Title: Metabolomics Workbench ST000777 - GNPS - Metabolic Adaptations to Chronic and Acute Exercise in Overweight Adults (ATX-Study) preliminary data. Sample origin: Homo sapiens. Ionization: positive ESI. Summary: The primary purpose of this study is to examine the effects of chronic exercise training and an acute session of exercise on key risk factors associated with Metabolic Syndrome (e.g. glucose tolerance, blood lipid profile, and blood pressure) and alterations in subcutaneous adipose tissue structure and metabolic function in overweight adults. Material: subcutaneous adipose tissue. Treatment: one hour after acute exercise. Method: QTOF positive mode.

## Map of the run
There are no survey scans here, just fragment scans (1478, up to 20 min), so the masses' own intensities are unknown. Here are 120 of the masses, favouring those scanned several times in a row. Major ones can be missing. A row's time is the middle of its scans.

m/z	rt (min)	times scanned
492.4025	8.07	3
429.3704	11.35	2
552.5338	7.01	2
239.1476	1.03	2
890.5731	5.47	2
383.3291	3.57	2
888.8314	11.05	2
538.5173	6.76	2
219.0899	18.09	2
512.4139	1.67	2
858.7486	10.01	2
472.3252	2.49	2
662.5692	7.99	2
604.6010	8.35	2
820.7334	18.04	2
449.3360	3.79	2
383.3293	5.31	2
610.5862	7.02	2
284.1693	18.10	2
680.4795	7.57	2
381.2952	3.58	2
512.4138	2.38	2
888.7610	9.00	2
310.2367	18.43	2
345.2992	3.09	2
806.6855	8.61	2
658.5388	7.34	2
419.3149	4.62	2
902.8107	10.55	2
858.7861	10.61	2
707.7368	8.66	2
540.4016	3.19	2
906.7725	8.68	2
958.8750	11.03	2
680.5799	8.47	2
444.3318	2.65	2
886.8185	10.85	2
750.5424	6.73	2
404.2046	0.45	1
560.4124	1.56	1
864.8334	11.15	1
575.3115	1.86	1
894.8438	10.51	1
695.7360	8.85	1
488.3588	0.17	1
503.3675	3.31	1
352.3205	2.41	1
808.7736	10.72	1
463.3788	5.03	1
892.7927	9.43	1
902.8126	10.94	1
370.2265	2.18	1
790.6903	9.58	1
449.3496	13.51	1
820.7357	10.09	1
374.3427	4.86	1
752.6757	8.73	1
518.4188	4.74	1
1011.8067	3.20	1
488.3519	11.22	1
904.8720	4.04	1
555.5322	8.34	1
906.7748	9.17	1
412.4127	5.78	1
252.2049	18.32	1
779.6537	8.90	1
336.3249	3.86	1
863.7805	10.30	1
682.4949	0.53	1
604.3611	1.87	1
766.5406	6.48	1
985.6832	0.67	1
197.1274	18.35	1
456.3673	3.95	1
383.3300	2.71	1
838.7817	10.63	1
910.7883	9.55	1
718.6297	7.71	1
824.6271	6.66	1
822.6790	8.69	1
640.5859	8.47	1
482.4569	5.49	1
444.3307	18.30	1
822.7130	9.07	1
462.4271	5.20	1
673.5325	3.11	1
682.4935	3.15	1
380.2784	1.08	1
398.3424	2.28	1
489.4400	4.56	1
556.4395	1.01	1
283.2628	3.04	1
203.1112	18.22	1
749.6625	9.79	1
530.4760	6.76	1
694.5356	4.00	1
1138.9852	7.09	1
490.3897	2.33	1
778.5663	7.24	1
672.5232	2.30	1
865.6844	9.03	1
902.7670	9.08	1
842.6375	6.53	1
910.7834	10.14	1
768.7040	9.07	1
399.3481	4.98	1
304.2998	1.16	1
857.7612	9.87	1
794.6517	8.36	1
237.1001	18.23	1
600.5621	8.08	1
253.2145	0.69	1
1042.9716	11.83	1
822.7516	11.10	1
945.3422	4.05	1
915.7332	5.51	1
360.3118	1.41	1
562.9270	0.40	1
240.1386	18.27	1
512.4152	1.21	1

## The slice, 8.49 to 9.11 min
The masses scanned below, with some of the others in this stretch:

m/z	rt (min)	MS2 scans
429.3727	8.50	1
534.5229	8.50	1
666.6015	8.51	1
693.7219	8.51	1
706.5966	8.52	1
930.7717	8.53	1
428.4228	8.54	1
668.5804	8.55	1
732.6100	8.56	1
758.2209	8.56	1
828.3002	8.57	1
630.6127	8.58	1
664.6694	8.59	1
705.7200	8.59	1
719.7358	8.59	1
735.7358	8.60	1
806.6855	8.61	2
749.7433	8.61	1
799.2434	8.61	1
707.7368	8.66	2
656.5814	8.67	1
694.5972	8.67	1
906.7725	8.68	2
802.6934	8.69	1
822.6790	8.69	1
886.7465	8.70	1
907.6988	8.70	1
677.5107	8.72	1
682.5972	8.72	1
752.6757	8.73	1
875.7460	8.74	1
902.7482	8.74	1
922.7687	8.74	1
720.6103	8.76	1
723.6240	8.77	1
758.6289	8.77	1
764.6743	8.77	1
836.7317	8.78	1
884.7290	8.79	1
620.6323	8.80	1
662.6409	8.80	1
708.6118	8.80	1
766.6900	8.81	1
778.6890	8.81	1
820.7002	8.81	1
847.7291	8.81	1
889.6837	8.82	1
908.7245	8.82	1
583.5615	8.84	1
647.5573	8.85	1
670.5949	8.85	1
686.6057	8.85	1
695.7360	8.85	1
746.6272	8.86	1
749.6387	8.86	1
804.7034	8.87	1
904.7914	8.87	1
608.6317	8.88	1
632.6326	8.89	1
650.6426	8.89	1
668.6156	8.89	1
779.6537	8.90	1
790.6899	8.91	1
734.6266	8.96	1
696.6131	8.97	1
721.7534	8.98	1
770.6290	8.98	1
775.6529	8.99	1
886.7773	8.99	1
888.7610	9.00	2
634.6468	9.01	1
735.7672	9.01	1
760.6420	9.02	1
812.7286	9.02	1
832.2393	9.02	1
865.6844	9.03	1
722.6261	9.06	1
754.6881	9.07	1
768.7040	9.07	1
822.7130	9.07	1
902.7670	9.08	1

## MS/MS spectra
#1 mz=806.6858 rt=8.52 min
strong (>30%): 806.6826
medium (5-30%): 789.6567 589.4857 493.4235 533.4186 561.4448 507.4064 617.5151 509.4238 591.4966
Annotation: Best ion formula, uncertain: C49H92NO7+.
Peaks:
- m/z 493.4235 C31H57O4+
- m/z 507.4064 C31H55O5+
- m/z 533.4186 C33H57O5+
- m/z 589.4857 C37H65O5+
- m/z 591.4966 C37H67O5+
- m/z 617.5151 C39H69O5+
- m/z 789.6567 C49H89O7+ (NH3 lost)
- m/z 806.6826 C49H92NO7+ (precursor)

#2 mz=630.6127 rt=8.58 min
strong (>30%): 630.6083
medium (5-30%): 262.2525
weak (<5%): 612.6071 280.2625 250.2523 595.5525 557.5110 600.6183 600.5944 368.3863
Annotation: Neutral losses: H2O to 612.6071. Candidate ion formulas, none certain: C42H80NO2+ 0.22. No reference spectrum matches.

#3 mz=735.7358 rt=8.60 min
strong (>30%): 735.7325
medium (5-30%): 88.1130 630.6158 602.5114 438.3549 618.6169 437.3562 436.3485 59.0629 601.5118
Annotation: By mass alone: 88.1130 C5H14N+. Formula: undetermined. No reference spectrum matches.

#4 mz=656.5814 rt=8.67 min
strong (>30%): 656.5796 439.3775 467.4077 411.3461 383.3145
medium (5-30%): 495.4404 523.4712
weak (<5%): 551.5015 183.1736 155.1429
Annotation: triacylglycerol; TG 36:0; C39H74O6; [M+NH4]+.
Peaks:
- m/z 383.3145 C23H43O4+
- m/z 411.3461 C25H47O4+
- m/z 439.3775 C27H51O4+
- m/z 467.4077 C29H55O4+
- m/z 495.4404 C31H59O4+
- m/z 523.4712 C33H63O4+
- m/z 656.5796 C39H78NO6+ (precursor)

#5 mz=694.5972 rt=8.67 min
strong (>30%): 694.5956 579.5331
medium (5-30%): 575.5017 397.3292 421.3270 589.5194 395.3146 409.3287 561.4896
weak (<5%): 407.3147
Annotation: Lipid: TG 39:2 (C42H76O6, [M+NH4]+). Only the total of carbons and double bonds is known.
Peaks:
- m/z 395.3146 C24H43O4+
- m/z 397.3292 C24H45O4+
- m/z 407.3147 C25H43O4+
- m/z 561.4896 C36H65O4+
- m/z 575.5017 C37H67O4+
- m/z 579.5331 C37H71O4+
- m/z 589.5194 C38H69O4+
- m/z 694.5956 C42H80NO6+ (precursor)

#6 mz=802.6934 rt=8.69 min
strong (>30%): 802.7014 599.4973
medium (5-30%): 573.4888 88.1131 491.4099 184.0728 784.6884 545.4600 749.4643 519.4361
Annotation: Best ion formula, uncertain: C50H92NO6+. A better scan would help confirm this.

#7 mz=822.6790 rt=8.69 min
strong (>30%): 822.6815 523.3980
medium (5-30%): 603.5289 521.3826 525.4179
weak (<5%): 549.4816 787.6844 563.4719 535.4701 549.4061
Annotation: C49H92NO8+; most likely C49H88O8 as [M+NH4]+. No structure assigned. Confidence 0.90.
Peaks:
- m/z 521.3826 C31H53O6+
- m/z 523.3980 C31H55O6+
- m/z 525.4179 C31H57O6+
- m/z 535.4701 C34H63O4+
- m/z 822.6815 C49H92NO8+ (precursor)

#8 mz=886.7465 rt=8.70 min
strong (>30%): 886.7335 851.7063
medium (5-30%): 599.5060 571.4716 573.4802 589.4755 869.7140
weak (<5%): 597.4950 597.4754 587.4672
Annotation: Best ion formula, uncertain: C55H100NO7+. A better scan would help confirm this.

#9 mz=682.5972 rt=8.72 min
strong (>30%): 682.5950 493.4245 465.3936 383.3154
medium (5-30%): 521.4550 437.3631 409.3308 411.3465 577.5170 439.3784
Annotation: triacylglycerol; TG 38:1; C41H76O6; [M+NH4]+.
Peaks:
- m/z 383.3154 C23H43O4+
- m/z 409.3308 C25H45O4+
- m/z 411.3465 C25H47O4+
- m/z 437.3631 C27H49O4+
- m/z 439.3784 C27H51O4+
- m/z 465.3936 C29H53O4+
- m/z 493.4245 C31H57O4+
- m/z 521.4550 C33H61O4+
- m/z 577.5170 C37H69O4+
- m/z 682.5950 C41H80NO6+ (precursor)

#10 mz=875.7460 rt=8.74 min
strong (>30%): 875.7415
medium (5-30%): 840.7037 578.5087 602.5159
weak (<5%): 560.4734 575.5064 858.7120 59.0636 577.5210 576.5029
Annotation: Best ion formula, uncertain: C53H99N2O7+. Another ion of the same compound would help confirm this. Confidence 0.67.
Peaks:
- m/z 575.5064 C37H67O4+
- m/z 577.5210 C37H69O4+
- m/z 602.5159 C38H68NO4+
- m/z 840.7037 C53H94NO6+ (H2O + NH3 lost)
- m/z 875.7415 C53H99N2O7+ (precursor)

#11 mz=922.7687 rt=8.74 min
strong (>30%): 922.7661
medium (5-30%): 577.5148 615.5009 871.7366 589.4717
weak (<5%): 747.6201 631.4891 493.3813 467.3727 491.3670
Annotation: Best ion formula, uncertain: C55H104NO9+.

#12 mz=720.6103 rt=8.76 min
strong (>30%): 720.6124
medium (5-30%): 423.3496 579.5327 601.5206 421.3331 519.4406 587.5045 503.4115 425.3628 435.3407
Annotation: triacylglycerol; TG 41:3; C44H78O6; [M+NH4]+.
Peaks:
- m/z 421.3331 C26H45O4+
- m/z 423.3496 C26H47O4+
- m/z 425.3628 C26H49O4+
- m/z 503.4115 C32H55O4+
- m/z 519.4406 C33H59O4+
- m/z 579.5327 C37H71O4+
- m/z 587.5045 C38H67O4+
- m/z 601.5206 C39H69O4+
- m/z 720.6124 C44H82NO6+ (precursor)

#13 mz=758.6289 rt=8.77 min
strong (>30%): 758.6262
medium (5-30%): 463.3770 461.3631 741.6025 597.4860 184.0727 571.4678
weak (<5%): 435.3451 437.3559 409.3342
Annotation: Precursor ion composition C47H84NO6+; no structure assigned.
Peaks:
- m/z 409.3342 C28H43NO+•
- m/z 435.3451 C27H47O4+
- m/z 461.3631 C29H49O4+
- m/z 463.3770 C29H51O4+
- m/z 597.4860 C39H65O4+
- m/z 741.6025 C47H81O6+ (NH3 lost)
- m/z 758.6262 C47H84NO6+ (precursor)

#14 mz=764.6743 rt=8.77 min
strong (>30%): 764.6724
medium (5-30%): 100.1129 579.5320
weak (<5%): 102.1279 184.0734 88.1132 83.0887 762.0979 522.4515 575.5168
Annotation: By mass alone: 102.1279 C6H16N+, 100.1129 C6H14N+. Formula: undetermined. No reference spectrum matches.

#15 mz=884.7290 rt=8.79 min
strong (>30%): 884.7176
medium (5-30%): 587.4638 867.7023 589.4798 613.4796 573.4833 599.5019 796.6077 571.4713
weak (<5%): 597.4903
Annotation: Ion formula C55H98NO7+; adduct and structure open. A better scan would help confirm this.

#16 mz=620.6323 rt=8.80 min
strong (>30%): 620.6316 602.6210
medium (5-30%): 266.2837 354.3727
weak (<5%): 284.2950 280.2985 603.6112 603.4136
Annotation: Ion formula C41H82NO2+; adduct and structure open. Confidence 1.00. Class: Sphingolipids.
Peaks:
- m/z 266.2837 C18H36N+
- m/z 284.2950 C18H38NO+
- m/z 354.3727 C23H48NO+
- m/z 602.6210 C41H80NO+ (H2O lost)
- m/z 620.6316 C41H82NO2+ (precursor)

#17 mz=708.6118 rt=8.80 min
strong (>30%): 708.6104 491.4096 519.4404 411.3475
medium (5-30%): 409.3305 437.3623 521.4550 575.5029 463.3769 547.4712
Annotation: Lipid: TG 40:2 (C43H78O6, [M+NH4]+).
Peaks:
- m/z 409.3305 C25H45O4+
- m/z 411.3475 C25H47O4+
- m/z 437.3623 C27H49O4+
- m/z 463.3769 C29H51O4+
- m/z 491.4096 C31H55O4+
- m/z 519.4404 C33H59O4+
- m/z 521.4550 C33H61O4+
- m/z 547.4712 C35H63O4+
- m/z 575.5029 C37H67O4+
- m/z 708.6104 C43H82NO6+ (precursor)

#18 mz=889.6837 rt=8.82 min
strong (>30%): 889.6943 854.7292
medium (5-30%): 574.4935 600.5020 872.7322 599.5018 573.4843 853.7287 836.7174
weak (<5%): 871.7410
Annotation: Ion formula C55H94NaO7+; adduct and structure open. Another ion of the same compound would help confirm this.

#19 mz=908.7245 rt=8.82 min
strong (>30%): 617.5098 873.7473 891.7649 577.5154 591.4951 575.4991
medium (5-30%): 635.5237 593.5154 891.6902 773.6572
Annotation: Best ion formula, uncertain: C55H99NNaO7+. Another ion of the same compound would help confirm this. Confidence 0.88.
Peaks:
- m/z 575.4991 C35H68NaO4+
- m/z 577.5154 C35H70NaO4+
- m/z 591.4951 C35H68NaO5+
- m/z 593.5154 C37H69O5+
- m/z 617.5098 C37H70NaO5+

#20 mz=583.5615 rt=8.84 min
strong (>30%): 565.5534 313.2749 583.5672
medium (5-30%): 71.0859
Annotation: Ion formula C37H75O4+; adduct and structure open. Confidence 1.00.
Peaks:
- m/z 71.0859 C5H11+
- m/z 313.2749 C19H37O3+
- m/z 565.5534 C37H73O3+ (H2O lost)
- m/z 583.5672 C37H75O4+ (precursor)

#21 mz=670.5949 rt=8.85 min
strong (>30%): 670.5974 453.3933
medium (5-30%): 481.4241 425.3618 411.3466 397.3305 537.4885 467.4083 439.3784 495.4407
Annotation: [M+NH4]+ of TG 37:0, C40H76O6 (rule-based lipid annotation).
Peaks:
- m/z 397.3305 C24H45O4+
- m/z 411.3466 C25H47O4+
- m/z 425.3618 C26H49O4+
- m/z 439.3784 C27H51O4+
- m/z 453.3933 C28H53O4+
- m/z 467.4083 C29H55O4+
- m/z 481.4241 C30H57O4+
- m/z 495.4407 C31H59O4+
- m/z 537.4885 C34H65O4+
- m/z 670.5974 C40H80NO6+ (precursor)

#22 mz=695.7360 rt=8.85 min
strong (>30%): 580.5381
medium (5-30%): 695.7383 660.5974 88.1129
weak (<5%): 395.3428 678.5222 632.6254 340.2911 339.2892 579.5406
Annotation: Likely inorganic or metal-containing ion. Confidence 0.80.

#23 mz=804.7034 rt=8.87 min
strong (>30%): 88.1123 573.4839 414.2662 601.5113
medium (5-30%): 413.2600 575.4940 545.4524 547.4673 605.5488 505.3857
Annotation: Best ion formula, uncertain: C50H94NO6+. A better scan would help confirm this.

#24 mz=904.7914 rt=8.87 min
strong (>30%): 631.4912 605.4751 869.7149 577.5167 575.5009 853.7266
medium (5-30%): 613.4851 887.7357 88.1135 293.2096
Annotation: Best ion formula, uncertain: C56H106NO7+.

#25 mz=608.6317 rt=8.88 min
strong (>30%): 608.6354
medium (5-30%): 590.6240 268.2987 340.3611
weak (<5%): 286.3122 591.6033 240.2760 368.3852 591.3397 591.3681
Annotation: C40H82NO2+; most likely C40H81NO2 as [M+H]+. No structure assigned. Confidence 1.00.
Peaks:
- m/z 268.2987 C18H38N+
- m/z 286.3122 C18H40NO+
- m/z 590.6240 C40H80NO+ (H2O lost)
- m/z 608.6354 C40H82NO2+ (precursor)

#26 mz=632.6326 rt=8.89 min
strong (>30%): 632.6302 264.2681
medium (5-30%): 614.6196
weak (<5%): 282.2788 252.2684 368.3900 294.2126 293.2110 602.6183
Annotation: Ion formula C42H82NO2+; adduct and structure open. Confidence 1.00.
Peaks:
- m/z 252.2684 C17H34N+
- m/z 264.2681 C18H34N+
- m/z 282.2788 C18H36NO+
- m/z 368.3900 C24H50NO+
- m/z 632.6302 C42H82NO2+ (precursor)

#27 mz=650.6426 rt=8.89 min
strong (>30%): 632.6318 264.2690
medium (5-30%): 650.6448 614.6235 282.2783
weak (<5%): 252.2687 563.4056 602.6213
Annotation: Cer 18:1;O2/24:0, C42H83NO3, [M+H]+; ceramide by its class-specific fragments. Double-bond positions are not determined.
Peaks:
- m/z 264.2690 C18H34N+
- m/z 282.2783 C18H36NO+
- m/z 614.6235 C42H80NO+ (2 H2O lost)
- m/z 632.6318 C42H82NO2+ (H2O lost)
- m/z 650.6448 C42H84NO3+ (precursor)

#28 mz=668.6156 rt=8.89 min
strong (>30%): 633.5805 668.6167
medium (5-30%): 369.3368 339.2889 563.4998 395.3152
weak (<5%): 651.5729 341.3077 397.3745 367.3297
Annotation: DG 18:1_20:0, C41H78O5, [M+NH4]+; diacylglycerol by its class-specific fragments.
Peaks:
- m/z 339.2889 C21H39O3+
- m/z 369.3368 C23H45O3+
- m/z 633.5805 C41H77O4+ (H2O + NH3 lost)
- m/z 668.6167 C41H82NO5+ (precursor)

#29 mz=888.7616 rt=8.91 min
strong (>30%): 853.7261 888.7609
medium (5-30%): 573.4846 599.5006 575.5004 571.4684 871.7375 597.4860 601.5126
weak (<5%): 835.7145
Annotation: C55H102NO7+; most likely C55H98O7 as [M+NH4]+. No structure assigned. Confidence 0.99.
Peaks:
- m/z 575.5004 C37H67O4+
- m/z 599.5006 C39H67O4+
- m/z 835.7145 C55H95O5+ (2 H2O + NH3 lost)
- m/z 853.7261 C55H97O6+ (H2O + NH3 lost)
- m/z 871.7375 C55H99O7+ (NH3 lost)
- m/z 888.7609 C55H102NO7+ (precursor)

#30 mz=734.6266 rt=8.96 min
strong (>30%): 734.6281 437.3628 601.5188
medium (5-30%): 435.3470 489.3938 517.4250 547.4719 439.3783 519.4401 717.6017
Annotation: triacylglycerol; TG 42:3; C45H80O6; [M+NH4]+. Only the total of carbons and double bonds is known.
Peaks:
- m/z 435.3470 C27H47O4+
- m/z 437.3628 C27H49O4+
- m/z 439.3783 C27H51O4+
- m/z 489.3938 C31H53O4+
- m/z 517.4250 C33H57O4+
- m/z 519.4401 C33H59O4+
- m/z 547.4719 C35H63O4+
- m/z 601.5188 C39H69O4+
- m/z 717.6017 C45H81O6+ (NH3 lost)
- m/z 734.6281 C45H84NO6+ (precursor)

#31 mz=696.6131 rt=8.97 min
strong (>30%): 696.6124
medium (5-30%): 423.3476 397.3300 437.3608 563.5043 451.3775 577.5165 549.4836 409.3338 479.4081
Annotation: [M+NH4]+ of TG 39:1, C42H78O6 (rule-based lipid annotation).
Peaks:
- m/z 397.3300 C24H45O4+
- m/z 409.3338 C25H45O4+
- m/z 423.3476 C26H47O4+
- m/z 437.3608 C27H49O4+
- m/z 451.3775 C28H51O4+
- m/z 479.4081 C30H55O4+
- m/z 563.5043 C36H67O4+
- m/z 577.5165 C37H69O4+
- m/z 696.6124 C42H82NO6+ (precursor)

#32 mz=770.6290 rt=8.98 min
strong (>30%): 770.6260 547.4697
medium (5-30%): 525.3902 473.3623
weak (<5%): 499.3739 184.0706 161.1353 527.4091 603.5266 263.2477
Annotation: Best ion formula, uncertain: C48H84NO6+.
Peaks:
- m/z 473.3623 C30H49O4+
- m/z 527.4091 C34H55O4+
- m/z 547.4697 C35H63O4+
- m/z 770.6260 C48H84NO6+ (precursor)

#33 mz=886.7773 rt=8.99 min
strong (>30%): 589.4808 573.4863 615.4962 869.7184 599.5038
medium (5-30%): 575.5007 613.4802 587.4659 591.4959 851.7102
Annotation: Lipid: TG 53:4 (C56H100O6, [M+NH4]+).
Peaks:
- m/z 573.4863 C37H65O4+
- m/z 575.5007 C37H67O4+
- m/z 587.4659 C37H63O5+
- m/z 589.4808 C37H65O5+
- m/z 591.4959 C37H67O5+
- m/z 599.5038 C39H67O4+
- m/z 615.4962 C39H67O5+

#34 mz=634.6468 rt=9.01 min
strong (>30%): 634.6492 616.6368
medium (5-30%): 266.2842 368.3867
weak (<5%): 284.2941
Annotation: Ion formula C42H84NO2+; adduct and structure open. Confidence 1.00.
Peaks:
- m/z 266.2842 C18H36N+
- m/z 284.2941 C18H38NO+
- m/z 616.6368 C42H82NO+ (H2O lost)
- m/z 634.6492 C42H84NO2+ (precursor)

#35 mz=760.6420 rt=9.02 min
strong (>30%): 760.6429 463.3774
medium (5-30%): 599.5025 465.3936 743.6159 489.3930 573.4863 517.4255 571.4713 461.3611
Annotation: triacylglycerol; TG 44:4; C47H82O6; [M+NH4]+.
Peaks:
- m/z 461.3611 C29H49O4+
- m/z 463.3774 C29H51O4+
- m/z 465.3936 C29H53O4+
- m/z 489.3930 C31H53O4+
- m/z 517.4255 C33H57O4+
- m/z 571.4713 C37H63O4+
- m/z 573.4863 C37H65O4+
- m/z 599.5025 C39H67O4+
- m/z 743.6159 C47H83O6+ (NH3 lost)
- m/z 760.6429 C47H86NO6+ (precursor)

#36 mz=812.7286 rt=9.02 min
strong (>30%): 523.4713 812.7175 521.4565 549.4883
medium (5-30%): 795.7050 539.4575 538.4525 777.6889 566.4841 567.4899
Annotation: Best ion formula, uncertain: C49H98NO7+.

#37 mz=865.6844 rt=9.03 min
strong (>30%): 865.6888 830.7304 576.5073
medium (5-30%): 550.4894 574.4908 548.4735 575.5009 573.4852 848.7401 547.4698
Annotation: Best ion formula, uncertain: C53H94NaO7+. Confidence 0.90. Class: Glycerolipids. Another ion of the same compound would help confirm this.

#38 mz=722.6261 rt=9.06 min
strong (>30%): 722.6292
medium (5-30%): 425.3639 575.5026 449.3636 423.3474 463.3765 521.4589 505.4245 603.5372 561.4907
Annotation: triacylglycerol; TG 41:2; C44H80O6; [M+NH4]+.
Peaks:
- m/z 423.3474 C26H47O4+
- m/z 425.3639 C26H49O4+
- m/z 449.3636 C28H49O4+
- m/z 463.3765 C29H51O4+
- m/z 505.4245 C32H57O4+
- m/z 521.4589 C33H61O4+
- m/z 561.4907 C36H65O4+
- m/z 575.5026 C37H67O4+
- m/z 603.5372 C39H71O4+
- m/z 722.6292 C44H84NO6+ (precursor)

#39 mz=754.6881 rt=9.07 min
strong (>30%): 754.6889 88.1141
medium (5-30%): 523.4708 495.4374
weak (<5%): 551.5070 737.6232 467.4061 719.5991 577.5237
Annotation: Ion formula C46H92NO6+; adduct and structure open. A better scan would help confirm this.

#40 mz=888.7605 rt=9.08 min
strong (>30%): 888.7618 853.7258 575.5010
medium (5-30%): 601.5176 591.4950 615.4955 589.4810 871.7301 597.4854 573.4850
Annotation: C55H102NO7+; most likely C55H98O7 as [M+NH4]+. No structure assigned. Confidence 0.96. Class: Glycerolipids.
Peaks:
- m/z 573.4850 C37H65O4+
- m/z 575.5010 C37H67O4+
- m/z 589.4810 C37H65O5+
- m/z 601.5176 C39H69O4+
- m/z 615.4955 C39H67O5+
- m/z 853.7258 C55H97O6+ (H2O + NH3 lost)
- m/z 888.7618 C55H102NO7+ (precursor)

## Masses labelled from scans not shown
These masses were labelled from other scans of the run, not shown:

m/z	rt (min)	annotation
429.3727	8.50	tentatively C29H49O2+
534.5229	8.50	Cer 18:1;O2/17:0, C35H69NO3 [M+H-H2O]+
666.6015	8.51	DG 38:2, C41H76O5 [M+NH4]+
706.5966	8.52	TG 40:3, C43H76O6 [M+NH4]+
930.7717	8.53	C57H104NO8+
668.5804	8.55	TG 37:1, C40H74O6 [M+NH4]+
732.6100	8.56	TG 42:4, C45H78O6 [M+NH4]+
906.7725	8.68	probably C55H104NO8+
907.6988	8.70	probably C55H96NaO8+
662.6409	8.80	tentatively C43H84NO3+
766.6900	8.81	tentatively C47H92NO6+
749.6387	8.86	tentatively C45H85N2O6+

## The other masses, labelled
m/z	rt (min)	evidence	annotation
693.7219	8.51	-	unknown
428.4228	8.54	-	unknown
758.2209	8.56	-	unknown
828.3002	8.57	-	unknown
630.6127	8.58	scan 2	unknown
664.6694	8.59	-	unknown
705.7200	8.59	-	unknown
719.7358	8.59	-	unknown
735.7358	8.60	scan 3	unknown
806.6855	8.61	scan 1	tentatively C49H92NO7+
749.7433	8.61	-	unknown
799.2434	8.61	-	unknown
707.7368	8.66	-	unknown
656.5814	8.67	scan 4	TG 36:0, C39H74O6 [M+NH4]+
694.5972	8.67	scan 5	TG 39:2, C42H76O6 [M+NH4]+
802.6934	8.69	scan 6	tentatively C50H92NO6+
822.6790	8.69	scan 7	probably C49H88O8 [M+NH4]+
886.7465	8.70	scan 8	tentatively C55H100NO7+
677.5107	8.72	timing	probably [M+K]+ of the molecule that gives 656.5814 (TG 36:0)
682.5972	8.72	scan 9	TG 38:1, C41H76O6 [M+NH4]+
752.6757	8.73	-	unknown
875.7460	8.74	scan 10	tentatively C53H99N2O7+
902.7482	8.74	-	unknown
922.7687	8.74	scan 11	tentatively C55H104NO9+
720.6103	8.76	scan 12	TG 41:3, C44H78O6 [M+NH4]+
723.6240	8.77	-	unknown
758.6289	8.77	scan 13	C47H84NO6+
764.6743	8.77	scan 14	unknown
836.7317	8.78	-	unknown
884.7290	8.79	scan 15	probably C55H98NO7+
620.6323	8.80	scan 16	C41H82NO2+
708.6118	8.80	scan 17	TG 40:2, C43H78O6 [M+NH4]+
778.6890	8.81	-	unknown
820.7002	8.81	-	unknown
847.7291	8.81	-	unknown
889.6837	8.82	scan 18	probably C55H94NaO7+
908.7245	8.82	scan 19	tentatively C55H99NNaO7+
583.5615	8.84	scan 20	C37H75O4+
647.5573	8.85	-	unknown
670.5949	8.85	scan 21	TG 37:0, C40H76O6 [M+NH4]+
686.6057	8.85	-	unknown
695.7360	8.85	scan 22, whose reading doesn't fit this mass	unknown
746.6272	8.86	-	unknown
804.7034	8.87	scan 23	tentatively C50H94NO6+
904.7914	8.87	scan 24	tentatively C56H106NO7+
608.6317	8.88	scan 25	probably C40H81NO2 [M+H]+
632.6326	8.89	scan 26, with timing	probably [M+H-H2O]+ of the molecule that gives 650.6426 (Cer 18:1;O2/24:0)
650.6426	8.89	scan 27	Cer 18:1;O2/24:0, C42H83NO3 [M+H]+
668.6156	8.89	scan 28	DG 18:1_20:0, C41H78O5 [M+NH4]+
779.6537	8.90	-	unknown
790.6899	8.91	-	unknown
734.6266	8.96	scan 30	TG 42:3, C45H80O6 [M+NH4]+
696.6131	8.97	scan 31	TG 39:1, C42H78O6 [M+NH4]+
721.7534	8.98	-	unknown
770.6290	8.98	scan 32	tentatively C48H84NO6+
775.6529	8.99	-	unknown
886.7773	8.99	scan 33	TG 53:4, C56H100O6 [M+NH4]+
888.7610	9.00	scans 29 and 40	probably C55H98O7 [M+NH4]+
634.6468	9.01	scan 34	C42H84NO2+
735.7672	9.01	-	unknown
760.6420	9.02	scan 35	TG 44:4, C47H82O6 [M+NH4]+
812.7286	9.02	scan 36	tentatively C49H98NO7+
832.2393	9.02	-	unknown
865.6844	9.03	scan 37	tentatively C53H94NaO7+
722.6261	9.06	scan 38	TG 41:2, C44H80O6 [M+NH4]+
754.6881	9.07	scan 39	probably C46H92NO6+
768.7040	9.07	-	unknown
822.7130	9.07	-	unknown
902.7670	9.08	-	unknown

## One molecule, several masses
- At 8.67 min, 2 masses probably come from one molecule, TG 36:0 (C39H74O6): 656.5814 [M+NH4]+ and 677.5107 [M+K]+.
- At 8.89 min, 2 masses probably come from one molecule, Cer 18:1;O2/24:0 (C42H83NO3): 650.6426 [M+H]+ and 632.6326 [M+H-H2O]+.